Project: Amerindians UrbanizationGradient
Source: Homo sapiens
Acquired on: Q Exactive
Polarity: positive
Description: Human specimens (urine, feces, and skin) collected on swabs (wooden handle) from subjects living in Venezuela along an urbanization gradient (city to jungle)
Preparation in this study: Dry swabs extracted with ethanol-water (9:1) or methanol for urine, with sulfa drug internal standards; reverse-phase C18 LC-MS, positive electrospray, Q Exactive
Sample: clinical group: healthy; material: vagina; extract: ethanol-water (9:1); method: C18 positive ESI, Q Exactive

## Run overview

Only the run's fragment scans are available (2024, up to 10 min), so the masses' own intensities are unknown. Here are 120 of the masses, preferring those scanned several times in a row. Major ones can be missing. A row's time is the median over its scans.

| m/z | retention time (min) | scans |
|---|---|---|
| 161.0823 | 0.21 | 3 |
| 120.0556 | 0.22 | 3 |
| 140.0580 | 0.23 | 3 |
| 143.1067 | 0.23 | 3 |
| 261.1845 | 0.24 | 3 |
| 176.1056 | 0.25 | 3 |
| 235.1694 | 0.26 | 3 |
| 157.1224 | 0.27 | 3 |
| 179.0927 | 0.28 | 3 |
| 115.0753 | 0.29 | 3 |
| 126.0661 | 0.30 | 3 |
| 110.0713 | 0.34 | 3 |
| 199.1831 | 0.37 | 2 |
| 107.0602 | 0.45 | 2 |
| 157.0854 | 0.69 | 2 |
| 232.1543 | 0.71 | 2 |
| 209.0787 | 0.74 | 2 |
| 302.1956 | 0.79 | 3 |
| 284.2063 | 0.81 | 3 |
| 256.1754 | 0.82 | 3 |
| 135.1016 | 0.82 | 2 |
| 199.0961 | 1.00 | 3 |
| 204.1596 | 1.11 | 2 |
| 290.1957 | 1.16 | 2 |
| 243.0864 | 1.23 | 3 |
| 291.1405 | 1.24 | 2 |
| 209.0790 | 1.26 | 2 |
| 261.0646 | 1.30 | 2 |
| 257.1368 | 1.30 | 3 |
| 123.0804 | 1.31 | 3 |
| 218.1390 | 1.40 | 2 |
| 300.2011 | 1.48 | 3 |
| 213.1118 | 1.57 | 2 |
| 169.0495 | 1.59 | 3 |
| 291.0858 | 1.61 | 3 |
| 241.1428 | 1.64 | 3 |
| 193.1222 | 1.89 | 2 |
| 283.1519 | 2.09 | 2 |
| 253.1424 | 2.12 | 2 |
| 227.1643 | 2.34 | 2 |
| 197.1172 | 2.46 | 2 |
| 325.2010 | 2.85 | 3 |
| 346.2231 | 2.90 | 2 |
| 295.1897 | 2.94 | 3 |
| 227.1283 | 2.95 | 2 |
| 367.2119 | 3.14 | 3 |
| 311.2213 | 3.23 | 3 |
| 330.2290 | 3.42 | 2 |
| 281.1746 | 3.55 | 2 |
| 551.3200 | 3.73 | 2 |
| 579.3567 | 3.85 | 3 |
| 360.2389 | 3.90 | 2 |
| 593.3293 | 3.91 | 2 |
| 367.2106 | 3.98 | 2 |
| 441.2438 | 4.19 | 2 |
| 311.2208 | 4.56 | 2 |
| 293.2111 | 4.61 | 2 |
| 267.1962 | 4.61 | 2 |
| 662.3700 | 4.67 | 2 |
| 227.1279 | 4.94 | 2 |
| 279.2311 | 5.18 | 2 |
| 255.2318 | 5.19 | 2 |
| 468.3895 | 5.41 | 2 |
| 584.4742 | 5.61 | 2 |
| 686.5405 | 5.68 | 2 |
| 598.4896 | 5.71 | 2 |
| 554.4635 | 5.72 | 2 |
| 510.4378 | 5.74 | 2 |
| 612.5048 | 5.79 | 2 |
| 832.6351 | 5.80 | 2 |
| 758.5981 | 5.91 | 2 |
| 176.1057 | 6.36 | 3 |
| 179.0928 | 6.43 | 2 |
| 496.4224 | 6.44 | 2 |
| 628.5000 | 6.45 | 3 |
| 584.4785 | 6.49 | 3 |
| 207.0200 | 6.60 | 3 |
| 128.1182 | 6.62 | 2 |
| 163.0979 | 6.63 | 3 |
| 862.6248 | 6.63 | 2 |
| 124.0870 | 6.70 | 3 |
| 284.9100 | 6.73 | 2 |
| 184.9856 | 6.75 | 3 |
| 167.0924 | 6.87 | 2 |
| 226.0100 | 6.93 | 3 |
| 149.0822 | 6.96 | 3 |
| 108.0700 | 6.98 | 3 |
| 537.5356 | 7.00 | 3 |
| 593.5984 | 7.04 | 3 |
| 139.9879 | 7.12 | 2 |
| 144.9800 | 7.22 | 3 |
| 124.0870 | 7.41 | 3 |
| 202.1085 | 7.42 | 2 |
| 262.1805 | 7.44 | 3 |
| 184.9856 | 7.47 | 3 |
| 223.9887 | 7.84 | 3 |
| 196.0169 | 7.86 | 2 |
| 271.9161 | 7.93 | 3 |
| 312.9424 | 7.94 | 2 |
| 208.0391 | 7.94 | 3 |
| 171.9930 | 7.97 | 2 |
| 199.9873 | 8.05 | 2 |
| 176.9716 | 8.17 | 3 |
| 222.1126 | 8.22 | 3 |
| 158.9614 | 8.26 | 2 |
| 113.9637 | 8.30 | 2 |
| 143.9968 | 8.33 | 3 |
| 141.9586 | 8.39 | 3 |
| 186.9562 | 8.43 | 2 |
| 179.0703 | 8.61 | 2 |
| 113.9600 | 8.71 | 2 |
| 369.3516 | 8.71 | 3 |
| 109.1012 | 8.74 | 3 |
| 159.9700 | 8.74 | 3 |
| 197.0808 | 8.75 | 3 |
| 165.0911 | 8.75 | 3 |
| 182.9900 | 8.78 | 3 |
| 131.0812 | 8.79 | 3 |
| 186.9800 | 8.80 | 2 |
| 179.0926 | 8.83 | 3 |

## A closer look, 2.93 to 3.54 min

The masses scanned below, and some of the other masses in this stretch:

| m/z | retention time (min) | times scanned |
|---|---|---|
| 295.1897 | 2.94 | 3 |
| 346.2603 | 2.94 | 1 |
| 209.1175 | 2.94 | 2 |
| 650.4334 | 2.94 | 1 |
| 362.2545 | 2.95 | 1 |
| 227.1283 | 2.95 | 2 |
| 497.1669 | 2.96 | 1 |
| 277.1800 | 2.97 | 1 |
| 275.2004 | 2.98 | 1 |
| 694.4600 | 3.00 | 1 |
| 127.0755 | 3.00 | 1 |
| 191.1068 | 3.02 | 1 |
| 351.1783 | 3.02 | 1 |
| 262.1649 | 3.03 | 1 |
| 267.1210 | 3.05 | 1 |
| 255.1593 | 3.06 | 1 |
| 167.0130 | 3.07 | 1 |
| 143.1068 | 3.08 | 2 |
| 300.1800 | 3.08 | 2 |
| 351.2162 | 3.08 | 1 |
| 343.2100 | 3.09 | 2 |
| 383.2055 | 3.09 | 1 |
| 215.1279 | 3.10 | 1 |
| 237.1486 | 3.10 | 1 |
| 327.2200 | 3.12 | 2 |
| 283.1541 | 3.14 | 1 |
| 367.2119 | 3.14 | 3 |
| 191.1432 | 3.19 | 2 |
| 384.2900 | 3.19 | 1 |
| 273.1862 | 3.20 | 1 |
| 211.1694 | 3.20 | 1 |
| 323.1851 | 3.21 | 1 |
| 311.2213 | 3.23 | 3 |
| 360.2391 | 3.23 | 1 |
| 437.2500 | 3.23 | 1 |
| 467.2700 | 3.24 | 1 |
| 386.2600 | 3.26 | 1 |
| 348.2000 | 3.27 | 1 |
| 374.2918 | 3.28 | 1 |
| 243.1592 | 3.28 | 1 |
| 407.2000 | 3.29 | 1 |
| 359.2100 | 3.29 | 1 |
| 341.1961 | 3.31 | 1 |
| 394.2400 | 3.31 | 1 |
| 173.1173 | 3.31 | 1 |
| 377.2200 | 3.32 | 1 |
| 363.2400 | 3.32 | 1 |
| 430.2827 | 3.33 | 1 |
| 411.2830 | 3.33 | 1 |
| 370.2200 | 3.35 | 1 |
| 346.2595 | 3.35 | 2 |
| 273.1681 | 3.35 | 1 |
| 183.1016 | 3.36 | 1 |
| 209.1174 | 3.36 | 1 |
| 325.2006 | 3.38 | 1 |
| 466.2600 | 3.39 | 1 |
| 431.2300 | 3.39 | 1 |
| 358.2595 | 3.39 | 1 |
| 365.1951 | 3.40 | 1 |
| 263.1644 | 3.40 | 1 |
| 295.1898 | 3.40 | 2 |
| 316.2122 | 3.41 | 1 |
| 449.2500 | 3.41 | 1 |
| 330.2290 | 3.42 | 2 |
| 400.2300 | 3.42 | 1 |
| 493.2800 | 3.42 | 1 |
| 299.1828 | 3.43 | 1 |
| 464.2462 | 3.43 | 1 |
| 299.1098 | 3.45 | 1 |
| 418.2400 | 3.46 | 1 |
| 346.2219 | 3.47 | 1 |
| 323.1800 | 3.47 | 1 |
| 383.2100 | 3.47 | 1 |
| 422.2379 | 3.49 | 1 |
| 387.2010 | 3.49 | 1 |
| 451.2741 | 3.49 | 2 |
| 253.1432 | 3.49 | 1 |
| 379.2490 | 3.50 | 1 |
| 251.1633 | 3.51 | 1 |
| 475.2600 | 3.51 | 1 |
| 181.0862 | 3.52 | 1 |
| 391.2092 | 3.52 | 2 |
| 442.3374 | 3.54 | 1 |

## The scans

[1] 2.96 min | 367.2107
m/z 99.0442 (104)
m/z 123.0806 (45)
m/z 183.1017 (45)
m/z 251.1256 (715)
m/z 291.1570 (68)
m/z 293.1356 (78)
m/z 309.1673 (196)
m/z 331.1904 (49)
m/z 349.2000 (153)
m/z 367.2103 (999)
Ion C18H32NaO6+, likely [M+Na]+ of C18H32O6; structure open. This ion alone may not settle the call. Estimated probability 0.81.
Peaks: 99.0442 = C5H7O2+ | 183.1017 = C10H15O3+ (C8H17NaO3 lost) | 251.1256 = C12H20NaO4+ (C6H12O2 lost) | 291.1570 = C15H24NaO4+ (C3H8O2 lost) | 293.1356 = C14H22NaO5+ (C4H10O lost) | 309.1673 = C15H26NaO5+ (C3H6O lost) | 349.2000 = C18H30NaO5+ (H2O lost) | 367.2103 = precursor

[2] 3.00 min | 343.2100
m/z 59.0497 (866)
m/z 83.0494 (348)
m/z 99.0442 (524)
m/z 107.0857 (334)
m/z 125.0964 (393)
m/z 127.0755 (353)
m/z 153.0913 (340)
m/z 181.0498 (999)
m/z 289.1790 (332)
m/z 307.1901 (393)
Ion C18H31O6+, likely [M+H]+ of C18H30O6; structure open. Estimated probability 0.80.
Peaks: 59.0497 = C3H7O+ | 83.0494 = C5H7O+ | 99.0442 = C5H7O2+ | 107.0857 = C8H11+ | 127.0755 = C7H11O2+ | 153.0913 = C9H13O2+ (C9H18O4 lost) | 181.0498 = C9H9O4+ | 289.1790 = C18H25O3+ (3 H2O lost) | 307.1901 = C18H27O4+ (2 H2O lost)

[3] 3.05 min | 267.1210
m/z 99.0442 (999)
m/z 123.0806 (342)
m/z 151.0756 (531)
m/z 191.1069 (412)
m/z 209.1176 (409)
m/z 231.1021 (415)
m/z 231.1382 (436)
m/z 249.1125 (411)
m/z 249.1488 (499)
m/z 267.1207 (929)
Ion C12H20NaO5+, likely [M+Na]+ of C12H20O5; structure open. A better scan would help confirm this. Estimated probability 0.76.
Peaks: 99.0442 = C5H7O2+ (C7H13NaO3 lost) | 151.0756 = C9H11O2+ | 191.1069 = C12H15O2+ | 209.1176 = C12H17O3+ | 267.1207 = precursor

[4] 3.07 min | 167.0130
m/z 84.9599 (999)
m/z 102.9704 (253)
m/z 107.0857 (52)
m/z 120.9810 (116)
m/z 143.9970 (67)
Reads as inorganic or metal-containing ion. Estimated probability 0.80.

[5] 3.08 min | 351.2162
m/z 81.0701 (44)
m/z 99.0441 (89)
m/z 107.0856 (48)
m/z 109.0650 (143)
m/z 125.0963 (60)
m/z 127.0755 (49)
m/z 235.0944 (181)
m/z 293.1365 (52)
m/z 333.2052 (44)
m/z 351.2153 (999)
Ion formula probably C18H32NaO5+. Estimated probability 0.61.
Peaks: 81.0701 = C6H9+ | 99.0441 = C5H7O2+ | 107.0856 = C8H11+ | 109.0650 = C7H9O+ | 127.0755 = C7H11O2+ | 235.0944 = C11H16NaO4+ (C7H16O lost) | 293.1365 = C14H22NaO5+ (C4H10 lost) | 333.2052 = C18H30NaO4+ (H2O lost) | 351.2153 = precursor

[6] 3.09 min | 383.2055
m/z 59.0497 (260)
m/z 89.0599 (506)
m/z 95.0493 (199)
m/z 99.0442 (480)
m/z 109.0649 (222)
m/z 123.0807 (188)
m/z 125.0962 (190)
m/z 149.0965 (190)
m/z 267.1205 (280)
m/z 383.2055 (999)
Ion formula probably C18H32NaO7+. A better scan would help confirm this. Estimated probability 0.70.
Peaks: 59.0497 = C3H7O+ | 89.0599 = C4H9O2+ | 95.0493 = C6H7O+ | 99.0442 = C5H7O2+ | 109.0649 = C7H9O+ | 149.0965 = C10H13O+ | 267.1205 = C12H20NaO5+ (C6H12O2 lost) | 383.2055 = precursor

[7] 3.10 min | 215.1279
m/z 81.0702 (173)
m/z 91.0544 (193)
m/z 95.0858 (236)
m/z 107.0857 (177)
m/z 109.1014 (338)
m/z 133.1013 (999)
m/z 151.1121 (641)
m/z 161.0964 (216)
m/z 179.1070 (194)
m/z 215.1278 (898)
Tentatively the lipid FA 11:2;O2 (C11H18O4, [M+H]+). Estimated probability 0.60.
Peaks: 81.0702 = C6H9+ (C5H10O4 lost) | 91.0544 = C7H7+ | 95.0858 = C7H11+ (C4H8O4 lost) | 107.0857 = C8H11+ (C3H8O4 lost) | 109.1014 = C8H13+ (C3H6O4 lost) | 133.1013 = C10H13+ | 151.1121 = C10H15O+ (CH2O2 + H2O lost) | 161.0964 = C11H13O+ (3 H2O lost) | 179.1070 = C11H15O2+ (2 H2O lost) | 215.1278 = precursor

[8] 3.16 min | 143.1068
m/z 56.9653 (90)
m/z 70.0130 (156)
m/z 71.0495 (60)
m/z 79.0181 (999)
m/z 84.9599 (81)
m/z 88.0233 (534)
Ion C8H15O2+, likely [M+H]+ of C8H14O2; structure open. Much of the strong signal is not assigned to this ion.

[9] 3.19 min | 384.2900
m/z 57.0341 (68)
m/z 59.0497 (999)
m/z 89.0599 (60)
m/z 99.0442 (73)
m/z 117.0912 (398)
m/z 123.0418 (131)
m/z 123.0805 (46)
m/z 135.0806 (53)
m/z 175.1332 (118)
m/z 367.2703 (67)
Tentative formulas, best first: C25H38NO2+, score 0.52. If C25H38NO2+: assigned product ions: 135.0806 C9H11O+, 117.0912 C6H13O2+, 99.0442 C5H7O2+, 59.0497 C3H7O+, 57.0341 C3H5O+. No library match.

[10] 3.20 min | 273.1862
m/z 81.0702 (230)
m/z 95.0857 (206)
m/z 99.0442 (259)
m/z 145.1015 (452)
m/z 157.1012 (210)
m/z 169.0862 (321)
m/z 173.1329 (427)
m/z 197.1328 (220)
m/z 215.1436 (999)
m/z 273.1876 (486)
Ion formula probably C18H25O2+. This ion alone may not settle the call. Estimated probability 0.67.
Peaks: 81.0702 = C6H9+ (C12H16O2 lost) | 95.0857 = C7H11+ (C11H14O2 lost) | 99.0442 = C5H7O2+ (C13H18 lost) | 145.1015 = C11H13+ (C7H12O2 lost) | 157.1012 = C12H13+ (C6H12O2 lost) | 173.1329 = C13H17+ (C5H8O2 lost) | 197.1328 = C15H17+ (C3H8O2 lost) | 215.1436 = C15H19O+ (C3H6O lost) | 273.1876 = precursor

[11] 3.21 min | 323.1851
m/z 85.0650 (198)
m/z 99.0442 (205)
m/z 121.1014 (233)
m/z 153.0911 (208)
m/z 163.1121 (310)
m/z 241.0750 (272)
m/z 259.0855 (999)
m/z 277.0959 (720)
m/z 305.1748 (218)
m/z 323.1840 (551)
The ion is C18H27O5+. This ion alone may not settle the call. Estimated probability 0.94.
Peaks: 85.0650 = C5H9O+ | 99.0442 = C5H7O2+ | 153.0911 = C9H13O2+ (C9H14O3 lost) | 163.1121 = C11H15O+ (C7H12O4 lost) | 305.1748 = C18H25O4+ (H2O lost) | 323.1840 = precursor

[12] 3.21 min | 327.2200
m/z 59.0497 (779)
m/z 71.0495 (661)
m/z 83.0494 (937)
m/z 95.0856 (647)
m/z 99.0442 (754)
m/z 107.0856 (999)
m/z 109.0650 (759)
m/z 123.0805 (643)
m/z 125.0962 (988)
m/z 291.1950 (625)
Low-mass fragments fit 109.0650 C7H9O+, 107.0856 C8H11+, 99.0442 C5H7O2+, 95.0856 C7H11+, 83.0494 C5H7O+, 71.0495 C4H7O+, 59.0497 C3H7O+. No formula scored well. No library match.

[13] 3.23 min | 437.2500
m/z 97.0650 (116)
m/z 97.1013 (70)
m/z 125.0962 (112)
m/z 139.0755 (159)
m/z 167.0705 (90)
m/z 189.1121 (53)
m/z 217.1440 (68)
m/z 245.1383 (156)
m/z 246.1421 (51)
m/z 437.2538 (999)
Low-mass fragments fit 97.1013 C7H13+, 97.0650 C6H9O+. Tentative formulas, best first: C19H37N2O9+, score 0.29. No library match.

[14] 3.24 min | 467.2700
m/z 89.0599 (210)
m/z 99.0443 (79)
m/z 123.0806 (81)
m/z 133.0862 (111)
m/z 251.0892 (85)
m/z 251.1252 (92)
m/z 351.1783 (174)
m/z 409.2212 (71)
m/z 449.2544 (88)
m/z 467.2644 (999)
Low-mass fragments fit 133.0862 C6H13O3+, 99.0443 C5H7O2+, 89.0599 C4H9O2+. No formula scored well. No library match.

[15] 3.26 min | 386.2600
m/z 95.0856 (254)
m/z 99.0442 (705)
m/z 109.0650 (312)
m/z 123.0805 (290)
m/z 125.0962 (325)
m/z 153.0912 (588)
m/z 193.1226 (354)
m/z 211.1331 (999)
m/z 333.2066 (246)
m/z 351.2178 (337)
Low-mass fragments fit 109.0650 C7H9O+, 99.0442 C5H7O2+, 95.0856 C7H11+. No formula scored well. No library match.

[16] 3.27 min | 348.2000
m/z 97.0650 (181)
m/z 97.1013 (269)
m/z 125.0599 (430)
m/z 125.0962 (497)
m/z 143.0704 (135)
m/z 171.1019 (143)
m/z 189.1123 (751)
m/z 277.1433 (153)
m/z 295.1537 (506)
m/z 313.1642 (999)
Ion formula probably C16H30NO7+.
Peaks: 97.0650 = C6H9O+ | 97.1013 = C7H13+ | 125.0599 = C7H9O2+ | 143.0704 = C7H11O3+ | 171.1019 = C9H15O3+ (C7H15NO4 lost) | 189.1123 = C9H17O4+ (C7H13NO3 lost) | 277.1433 = C16H21O4+ | 295.1537 = C16H23O5+ (2 H2O + NH3 lost) | 313.1642 = C16H25O6+ (H2O + NH3 lost)

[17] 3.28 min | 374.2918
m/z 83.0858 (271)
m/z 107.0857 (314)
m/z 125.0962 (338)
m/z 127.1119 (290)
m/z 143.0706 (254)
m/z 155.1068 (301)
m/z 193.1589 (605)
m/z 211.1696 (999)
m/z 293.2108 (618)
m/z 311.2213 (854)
Low-mass fragments fit 155.1068 C9H15O2+, 143.0706 C7H11O3+, 127.1119 C8H15O+, 107.0857 C8H11+, 83.0858 C6H11+. Tentative formulas, best first: C20H40NO5+, score 0.48. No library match.

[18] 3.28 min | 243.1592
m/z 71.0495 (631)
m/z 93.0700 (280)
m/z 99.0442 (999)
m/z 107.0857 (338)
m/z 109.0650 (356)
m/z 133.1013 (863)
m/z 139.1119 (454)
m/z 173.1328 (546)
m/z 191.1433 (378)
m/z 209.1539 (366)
Ion C13H23O4+, likely [M+H]+ of C13H22O4; structure open. Estimated probability 0.79.
Peaks: 71.0495 = C4H7O+ (C9H16O3 lost) | 93.0700 = C7H9+ (C6H14O4 lost) | 99.0442 = C5H7O2+ (C8H16O2 lost) | 107.0857 = C8H11+ (C5H12O4 lost) | 109.0650 = C7H9O+ (C6H14O3 lost) | 133.1013 = C10H13+ | 139.1119 = C9H15O+ (C4H8O3 lost)

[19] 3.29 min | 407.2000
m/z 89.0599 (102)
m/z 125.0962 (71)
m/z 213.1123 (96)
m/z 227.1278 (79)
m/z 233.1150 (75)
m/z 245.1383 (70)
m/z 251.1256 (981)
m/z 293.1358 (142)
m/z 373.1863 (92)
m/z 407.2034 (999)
Low-mass fragments fit 89.0599 C4H9O2+. No formula scored well. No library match.

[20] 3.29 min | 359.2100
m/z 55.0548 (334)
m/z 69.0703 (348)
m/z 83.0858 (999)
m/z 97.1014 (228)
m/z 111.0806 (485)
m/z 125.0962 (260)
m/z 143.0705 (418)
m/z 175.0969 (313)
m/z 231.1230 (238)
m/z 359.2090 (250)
Low-mass fragments fit 143.0705 C7H11O3+, 111.0806 C7H11O+, 97.1014 C7H13+, 83.0858 C6H11+, 69.0703 C5H9+, 55.0548 C4H7+. No formula scored well. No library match.

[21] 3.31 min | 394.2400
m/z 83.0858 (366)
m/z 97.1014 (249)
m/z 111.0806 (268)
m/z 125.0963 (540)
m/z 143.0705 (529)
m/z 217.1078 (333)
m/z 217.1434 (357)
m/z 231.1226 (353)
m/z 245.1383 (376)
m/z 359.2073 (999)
Low-mass fragments fit 143.0705 C7H11O3+, 111.0806 C7H11O+, 97.1014 C7H13+, 83.0858 C6H11+. No formula scored well. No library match.

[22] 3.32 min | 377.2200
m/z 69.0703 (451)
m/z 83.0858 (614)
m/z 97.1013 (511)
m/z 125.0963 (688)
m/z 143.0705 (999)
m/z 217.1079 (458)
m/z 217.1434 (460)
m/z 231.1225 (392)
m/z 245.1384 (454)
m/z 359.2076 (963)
Low-mass fragments fit 143.0705 C7H11O3+, 97.1013 C7H13+, 83.0858 C6H11+, 69.0703 C5H9+. Tentative formulas, best first: C19H29N4O4+, score 0.30. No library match.

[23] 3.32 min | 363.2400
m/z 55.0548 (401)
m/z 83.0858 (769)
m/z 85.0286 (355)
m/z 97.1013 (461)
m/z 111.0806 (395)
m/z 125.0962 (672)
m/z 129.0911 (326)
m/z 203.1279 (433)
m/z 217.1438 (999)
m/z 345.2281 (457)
Ion formula probably C18H35O7+.
Peaks: 55.0548 = C4H7+ | 83.0858 = C6H11+ | 85.0286 = C4H5O2+ | 97.1013 = C7H13+ | 111.0806 = C7H11O+ | 129.0911 = C7H13O2+ | 203.1279 = C10H19O4+ (C8H16O3 lost) | 217.1438 = C11H21O4+ (C7H14O3 lost) | 345.2281 = C18H33O6+ (H2O lost)

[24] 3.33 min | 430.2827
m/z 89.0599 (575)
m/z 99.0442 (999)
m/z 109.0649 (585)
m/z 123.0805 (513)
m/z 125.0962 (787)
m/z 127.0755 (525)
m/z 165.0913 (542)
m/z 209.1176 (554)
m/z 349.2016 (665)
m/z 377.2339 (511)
Low-mass fragments fit 127.0755 C7H11O2+, 109.0649 C7H9O+, 99.0442 C5H7O2+, 89.0599 C4H9O2+. No formula scored well. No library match.

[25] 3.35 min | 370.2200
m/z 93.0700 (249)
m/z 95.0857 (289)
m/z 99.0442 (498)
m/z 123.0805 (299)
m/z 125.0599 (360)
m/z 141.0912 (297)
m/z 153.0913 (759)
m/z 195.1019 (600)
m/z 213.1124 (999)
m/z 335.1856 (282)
Low-mass fragments fit 141.0912 C8H13O2+, 125.0599 C7H9O2+, 99.0442 C5H7O2+, 95.0857 C7H11+, 93.0700 C7H9+. Tentative formulas, best first: C17H33NNaO6+, score 0.15. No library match.

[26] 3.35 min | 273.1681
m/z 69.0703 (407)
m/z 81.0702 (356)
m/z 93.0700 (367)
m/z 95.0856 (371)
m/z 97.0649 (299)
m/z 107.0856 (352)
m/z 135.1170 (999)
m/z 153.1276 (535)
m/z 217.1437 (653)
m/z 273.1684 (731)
Low-mass fragments fit 153.1276 C10H17O+, 135.1170 C10H15+, 107.0856 C8H11+, 97.0649 C6H9O+, 95.0856 C7H11+, 93.0700 C7H9+, 81.0702 C6H9+, 69.0703 C5H9+. Tentative formulas, best first: C12H26NaO5+, score 0.13. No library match.

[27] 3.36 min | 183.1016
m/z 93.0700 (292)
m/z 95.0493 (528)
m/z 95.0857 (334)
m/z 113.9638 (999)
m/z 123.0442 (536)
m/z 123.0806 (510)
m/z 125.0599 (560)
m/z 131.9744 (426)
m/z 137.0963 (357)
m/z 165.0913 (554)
Ion C10H15O3+, likely [M+H]+ of C10H14O3; structure open. Estimated probability 0.82.
Peaks: 93.0700 = C7H9+ (C3H6O3 lost) | 95.0493 = C6H7O+ (C4H8O2 lost) | 95.0857 = C7H11+ (C3H4O3 lost) | 123.0442 = C7H7O2+ (C3H8O lost) | 125.0599 = C7H9O2+ (C3H6O lost) | 137.0963 = C9H13O+ (CH2O2 lost) | 165.0913 = C10H13O2+ (H2O lost)

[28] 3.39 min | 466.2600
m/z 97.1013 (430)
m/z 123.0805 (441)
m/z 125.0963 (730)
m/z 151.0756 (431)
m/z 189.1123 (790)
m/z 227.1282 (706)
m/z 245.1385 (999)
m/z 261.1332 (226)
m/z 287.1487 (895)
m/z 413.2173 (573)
Low-mass fragments fit 97.1013 C7H13+. No formula scored well. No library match.

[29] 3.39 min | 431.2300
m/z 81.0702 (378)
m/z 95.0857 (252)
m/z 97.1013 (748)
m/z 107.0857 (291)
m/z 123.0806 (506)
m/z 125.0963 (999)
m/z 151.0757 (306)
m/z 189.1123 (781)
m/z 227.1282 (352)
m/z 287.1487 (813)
Ion formula probably C21H35O9+.
Peaks: 81.0702 = C6H9+ | 95.0857 = C7H11+ | 97.1013 = C7H13+ | 107.0857 = C8H11+ | 151.0757 = C9H11O2+ | 189.1123 = C9H17O4+ | 227.1282 = C12H19O4+ | 287.1487 = C14H23O6+ (C7H12O3 lost)

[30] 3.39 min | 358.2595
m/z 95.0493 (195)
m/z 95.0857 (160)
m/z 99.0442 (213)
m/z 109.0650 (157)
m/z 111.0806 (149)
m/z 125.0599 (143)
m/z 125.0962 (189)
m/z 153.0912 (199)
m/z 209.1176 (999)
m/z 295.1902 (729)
Ion C19H36NO5+, likely [M+NH4]+ of C19H32O5; structure open. A better scan would help confirm this. Estimated probability 0.74.
Peaks: 95.0493 = C6H7O+ | 95.0857 = C7H11+ | 99.0442 = C5H7O2+ | 109.0650 = C7H9O+ | 111.0806 = C7H11O+ | 125.0599 = C7H9O2+ | 153.0912 = C9H13O2+ | 295.1902 = C17H27O4+

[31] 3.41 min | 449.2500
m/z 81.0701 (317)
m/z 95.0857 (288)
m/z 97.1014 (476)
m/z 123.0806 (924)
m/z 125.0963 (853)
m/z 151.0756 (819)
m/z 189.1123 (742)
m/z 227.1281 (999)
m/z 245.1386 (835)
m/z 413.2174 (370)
Low-mass fragments fit 97.1014 C7H13+, 95.0857 C7H11+, 81.0701 C6H9+. Tentative formulas, best first: C20H37N2O9+, score 0.41. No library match.

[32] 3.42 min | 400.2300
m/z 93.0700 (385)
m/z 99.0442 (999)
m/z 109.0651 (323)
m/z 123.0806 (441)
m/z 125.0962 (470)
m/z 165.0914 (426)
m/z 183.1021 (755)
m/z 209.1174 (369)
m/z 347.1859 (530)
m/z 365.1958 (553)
Low-mass fragments fit 109.0651 C7H9O+, 99.0442 C5H7O2+, 93.0700 C7H9+. No formula scored well. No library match.

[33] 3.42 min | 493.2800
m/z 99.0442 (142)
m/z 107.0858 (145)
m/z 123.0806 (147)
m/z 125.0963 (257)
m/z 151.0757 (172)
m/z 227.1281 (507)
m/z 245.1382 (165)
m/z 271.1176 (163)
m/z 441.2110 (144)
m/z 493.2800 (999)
Ion formula probably C27H41O8+. Estimated probability 0.56.
Peaks: 99.0442 = C5H7O2+ | 107.0858 = C8H11+ | 151.0757 = C9H11O2+ | 227.1281 = C12H19O4+ | 245.1382 = C12H21O5+ | 271.1176 = C13H19O6+ | 493.2800 = precursor

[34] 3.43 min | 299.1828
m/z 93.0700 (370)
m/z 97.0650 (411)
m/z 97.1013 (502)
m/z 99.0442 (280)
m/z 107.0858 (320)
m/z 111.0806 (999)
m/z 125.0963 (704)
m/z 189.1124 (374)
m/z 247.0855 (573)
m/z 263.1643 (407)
Low-mass fragments fit 107.0858 C8H11+, 99.0442 C5H7O2+, 97.1013 C7H13+, 97.0650 C6H9O+, 93.0700 C7H9+. No formula scored well. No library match.

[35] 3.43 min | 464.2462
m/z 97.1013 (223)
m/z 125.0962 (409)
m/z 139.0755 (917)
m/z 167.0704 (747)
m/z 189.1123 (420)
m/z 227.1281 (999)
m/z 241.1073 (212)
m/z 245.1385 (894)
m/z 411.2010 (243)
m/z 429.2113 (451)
Ion formula probably C21H38NO10+.
Peaks: 97.1013 = C7H13+ | 139.0755 = C8H11O2+ | 167.0704 = C9H11O3+ | 189.1123 = C9H17O4+ | 227.1281 = C12H19O4+ | 241.1073 = C12H17O5+ | 245.1385 = C12H21O5+ | 411.2010 = C21H31O8+ (2 H2O + NH3 lost) | 429.2113 = C21H33O9+ (H2O + NH3 lost)

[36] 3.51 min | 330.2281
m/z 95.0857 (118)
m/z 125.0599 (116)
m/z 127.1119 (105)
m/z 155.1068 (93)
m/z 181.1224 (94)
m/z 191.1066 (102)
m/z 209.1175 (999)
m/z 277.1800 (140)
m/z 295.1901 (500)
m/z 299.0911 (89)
Ion C17H32NO5+, likely [M+NH4]+ of C17H28O5; structure open. Much of the strong signal is not assigned to this ion.

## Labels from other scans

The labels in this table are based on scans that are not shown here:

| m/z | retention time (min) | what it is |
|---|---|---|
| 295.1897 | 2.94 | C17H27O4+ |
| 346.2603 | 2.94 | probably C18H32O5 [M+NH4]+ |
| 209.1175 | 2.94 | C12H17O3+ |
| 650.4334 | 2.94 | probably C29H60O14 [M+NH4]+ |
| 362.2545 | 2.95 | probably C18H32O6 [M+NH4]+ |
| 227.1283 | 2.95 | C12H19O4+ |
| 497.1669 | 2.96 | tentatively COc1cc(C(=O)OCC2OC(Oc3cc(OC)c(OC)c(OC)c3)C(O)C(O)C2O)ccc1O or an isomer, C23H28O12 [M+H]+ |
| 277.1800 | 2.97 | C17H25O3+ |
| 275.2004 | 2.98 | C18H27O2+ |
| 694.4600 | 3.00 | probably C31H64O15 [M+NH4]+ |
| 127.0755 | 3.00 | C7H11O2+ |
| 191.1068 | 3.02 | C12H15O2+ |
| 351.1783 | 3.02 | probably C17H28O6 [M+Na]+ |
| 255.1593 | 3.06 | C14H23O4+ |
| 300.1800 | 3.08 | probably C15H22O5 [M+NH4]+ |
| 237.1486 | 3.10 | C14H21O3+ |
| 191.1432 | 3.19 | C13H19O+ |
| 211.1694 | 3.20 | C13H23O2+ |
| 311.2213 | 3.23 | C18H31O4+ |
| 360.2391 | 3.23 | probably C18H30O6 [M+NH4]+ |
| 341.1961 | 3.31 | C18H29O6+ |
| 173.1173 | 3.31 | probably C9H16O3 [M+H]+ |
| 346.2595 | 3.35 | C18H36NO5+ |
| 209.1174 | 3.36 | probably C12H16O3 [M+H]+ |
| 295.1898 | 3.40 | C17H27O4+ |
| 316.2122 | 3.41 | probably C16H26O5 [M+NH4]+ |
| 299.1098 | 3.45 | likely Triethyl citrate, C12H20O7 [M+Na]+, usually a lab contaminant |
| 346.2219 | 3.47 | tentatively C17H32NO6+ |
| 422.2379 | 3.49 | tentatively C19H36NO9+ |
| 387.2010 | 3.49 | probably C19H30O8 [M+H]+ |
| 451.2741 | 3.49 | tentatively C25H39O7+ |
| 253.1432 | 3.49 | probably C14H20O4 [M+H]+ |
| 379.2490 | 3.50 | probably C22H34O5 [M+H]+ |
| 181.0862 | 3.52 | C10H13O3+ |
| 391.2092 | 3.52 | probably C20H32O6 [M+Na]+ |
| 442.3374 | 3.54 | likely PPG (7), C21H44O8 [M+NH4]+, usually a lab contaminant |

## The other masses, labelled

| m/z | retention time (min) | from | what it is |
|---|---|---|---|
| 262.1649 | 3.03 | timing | probably [M+NH4]+ of the molecule that gives 267.1210 (C12H20O5) |
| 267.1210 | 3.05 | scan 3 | probably C12H20O5 [M+Na]+ |
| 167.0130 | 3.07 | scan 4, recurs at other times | probably an inorganic or metal-containing ion (perhaps background, or a peak's tail) |
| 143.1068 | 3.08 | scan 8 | probably C8H14O2 [M+H]+ (the spectrum may be mixed) |
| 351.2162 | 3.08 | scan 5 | tentatively C18H32NaO5+ |
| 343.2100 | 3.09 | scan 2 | probably C18H30O6 [M+H]+ |
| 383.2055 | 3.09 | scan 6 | tentatively C18H32NaO7+ |
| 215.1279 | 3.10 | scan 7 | tentatively FA 11:2;O2, C11H18O4 [M+H]+ |
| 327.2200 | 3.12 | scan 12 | unknown |
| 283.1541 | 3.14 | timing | probably [M+H]+ of the molecule that gives 300.1800 (C15H22O5) |
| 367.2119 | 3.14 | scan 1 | probably C18H32O6 [M+Na]+ |
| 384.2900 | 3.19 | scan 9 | unknown |
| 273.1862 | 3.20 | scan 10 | tentatively C18H25O2+ |
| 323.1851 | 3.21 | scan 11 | probably C18H27O5+ |
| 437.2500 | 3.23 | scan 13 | unknown |
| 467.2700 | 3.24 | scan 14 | unknown |
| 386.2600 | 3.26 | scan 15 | unknown |
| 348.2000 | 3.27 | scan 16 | tentatively C16H30NO7+ |
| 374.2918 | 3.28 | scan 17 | unknown |
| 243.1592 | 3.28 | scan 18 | probably C13H22O4 [M+H]+ |
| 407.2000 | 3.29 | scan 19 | unknown |
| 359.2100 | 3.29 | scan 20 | unknown |
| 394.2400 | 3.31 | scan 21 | unknown |
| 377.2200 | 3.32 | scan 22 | unknown |
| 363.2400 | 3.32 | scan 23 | tentatively C18H35O7+ |
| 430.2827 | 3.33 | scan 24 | unknown |
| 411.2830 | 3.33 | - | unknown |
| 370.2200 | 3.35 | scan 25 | unknown |
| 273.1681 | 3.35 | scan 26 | unknown |
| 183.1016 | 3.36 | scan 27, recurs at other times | probably C10H14O3 [M+H]+ (perhaps background, or a peak's tail) |
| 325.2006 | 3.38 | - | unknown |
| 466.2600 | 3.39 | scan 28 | unknown |
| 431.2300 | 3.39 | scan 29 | tentatively C21H35O9+ |
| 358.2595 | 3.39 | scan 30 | probably C19H32O5 [M+NH4]+ |
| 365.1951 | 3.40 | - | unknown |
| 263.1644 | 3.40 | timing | probably [M+H-2H2O]+ of the molecule that gives 316.2122 (C16H26O5) |
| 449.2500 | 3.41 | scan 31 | unknown |
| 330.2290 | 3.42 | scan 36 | probably C17H28O5 [M+NH4]+ (the spectrum may be mixed) |
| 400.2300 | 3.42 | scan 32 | unknown |
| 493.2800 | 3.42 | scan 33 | tentatively C27H41O8+ |
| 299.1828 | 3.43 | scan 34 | unknown |
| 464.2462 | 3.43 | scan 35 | tentatively C21H38NO10+ |
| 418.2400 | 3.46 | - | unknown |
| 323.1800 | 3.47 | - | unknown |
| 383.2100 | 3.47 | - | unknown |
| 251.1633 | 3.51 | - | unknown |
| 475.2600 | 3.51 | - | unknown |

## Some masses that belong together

- At 3.05 min, 2 masses probably come from one molecule, C12H20O5: 267.1210 [M+Na]+ and 262.1649 [M+NH4]+.
- At 3.08 min, 2 masses probably come from one molecule, C15H22O5: 300.1800 [M+NH4]+ and 283.1541 [M+H]+.
- At 3.41 min, 2 masses probably come from one molecule, C16H26O5: 316.2122 [M+NH4]+ and 263.1644 [M+H-2H2O]+.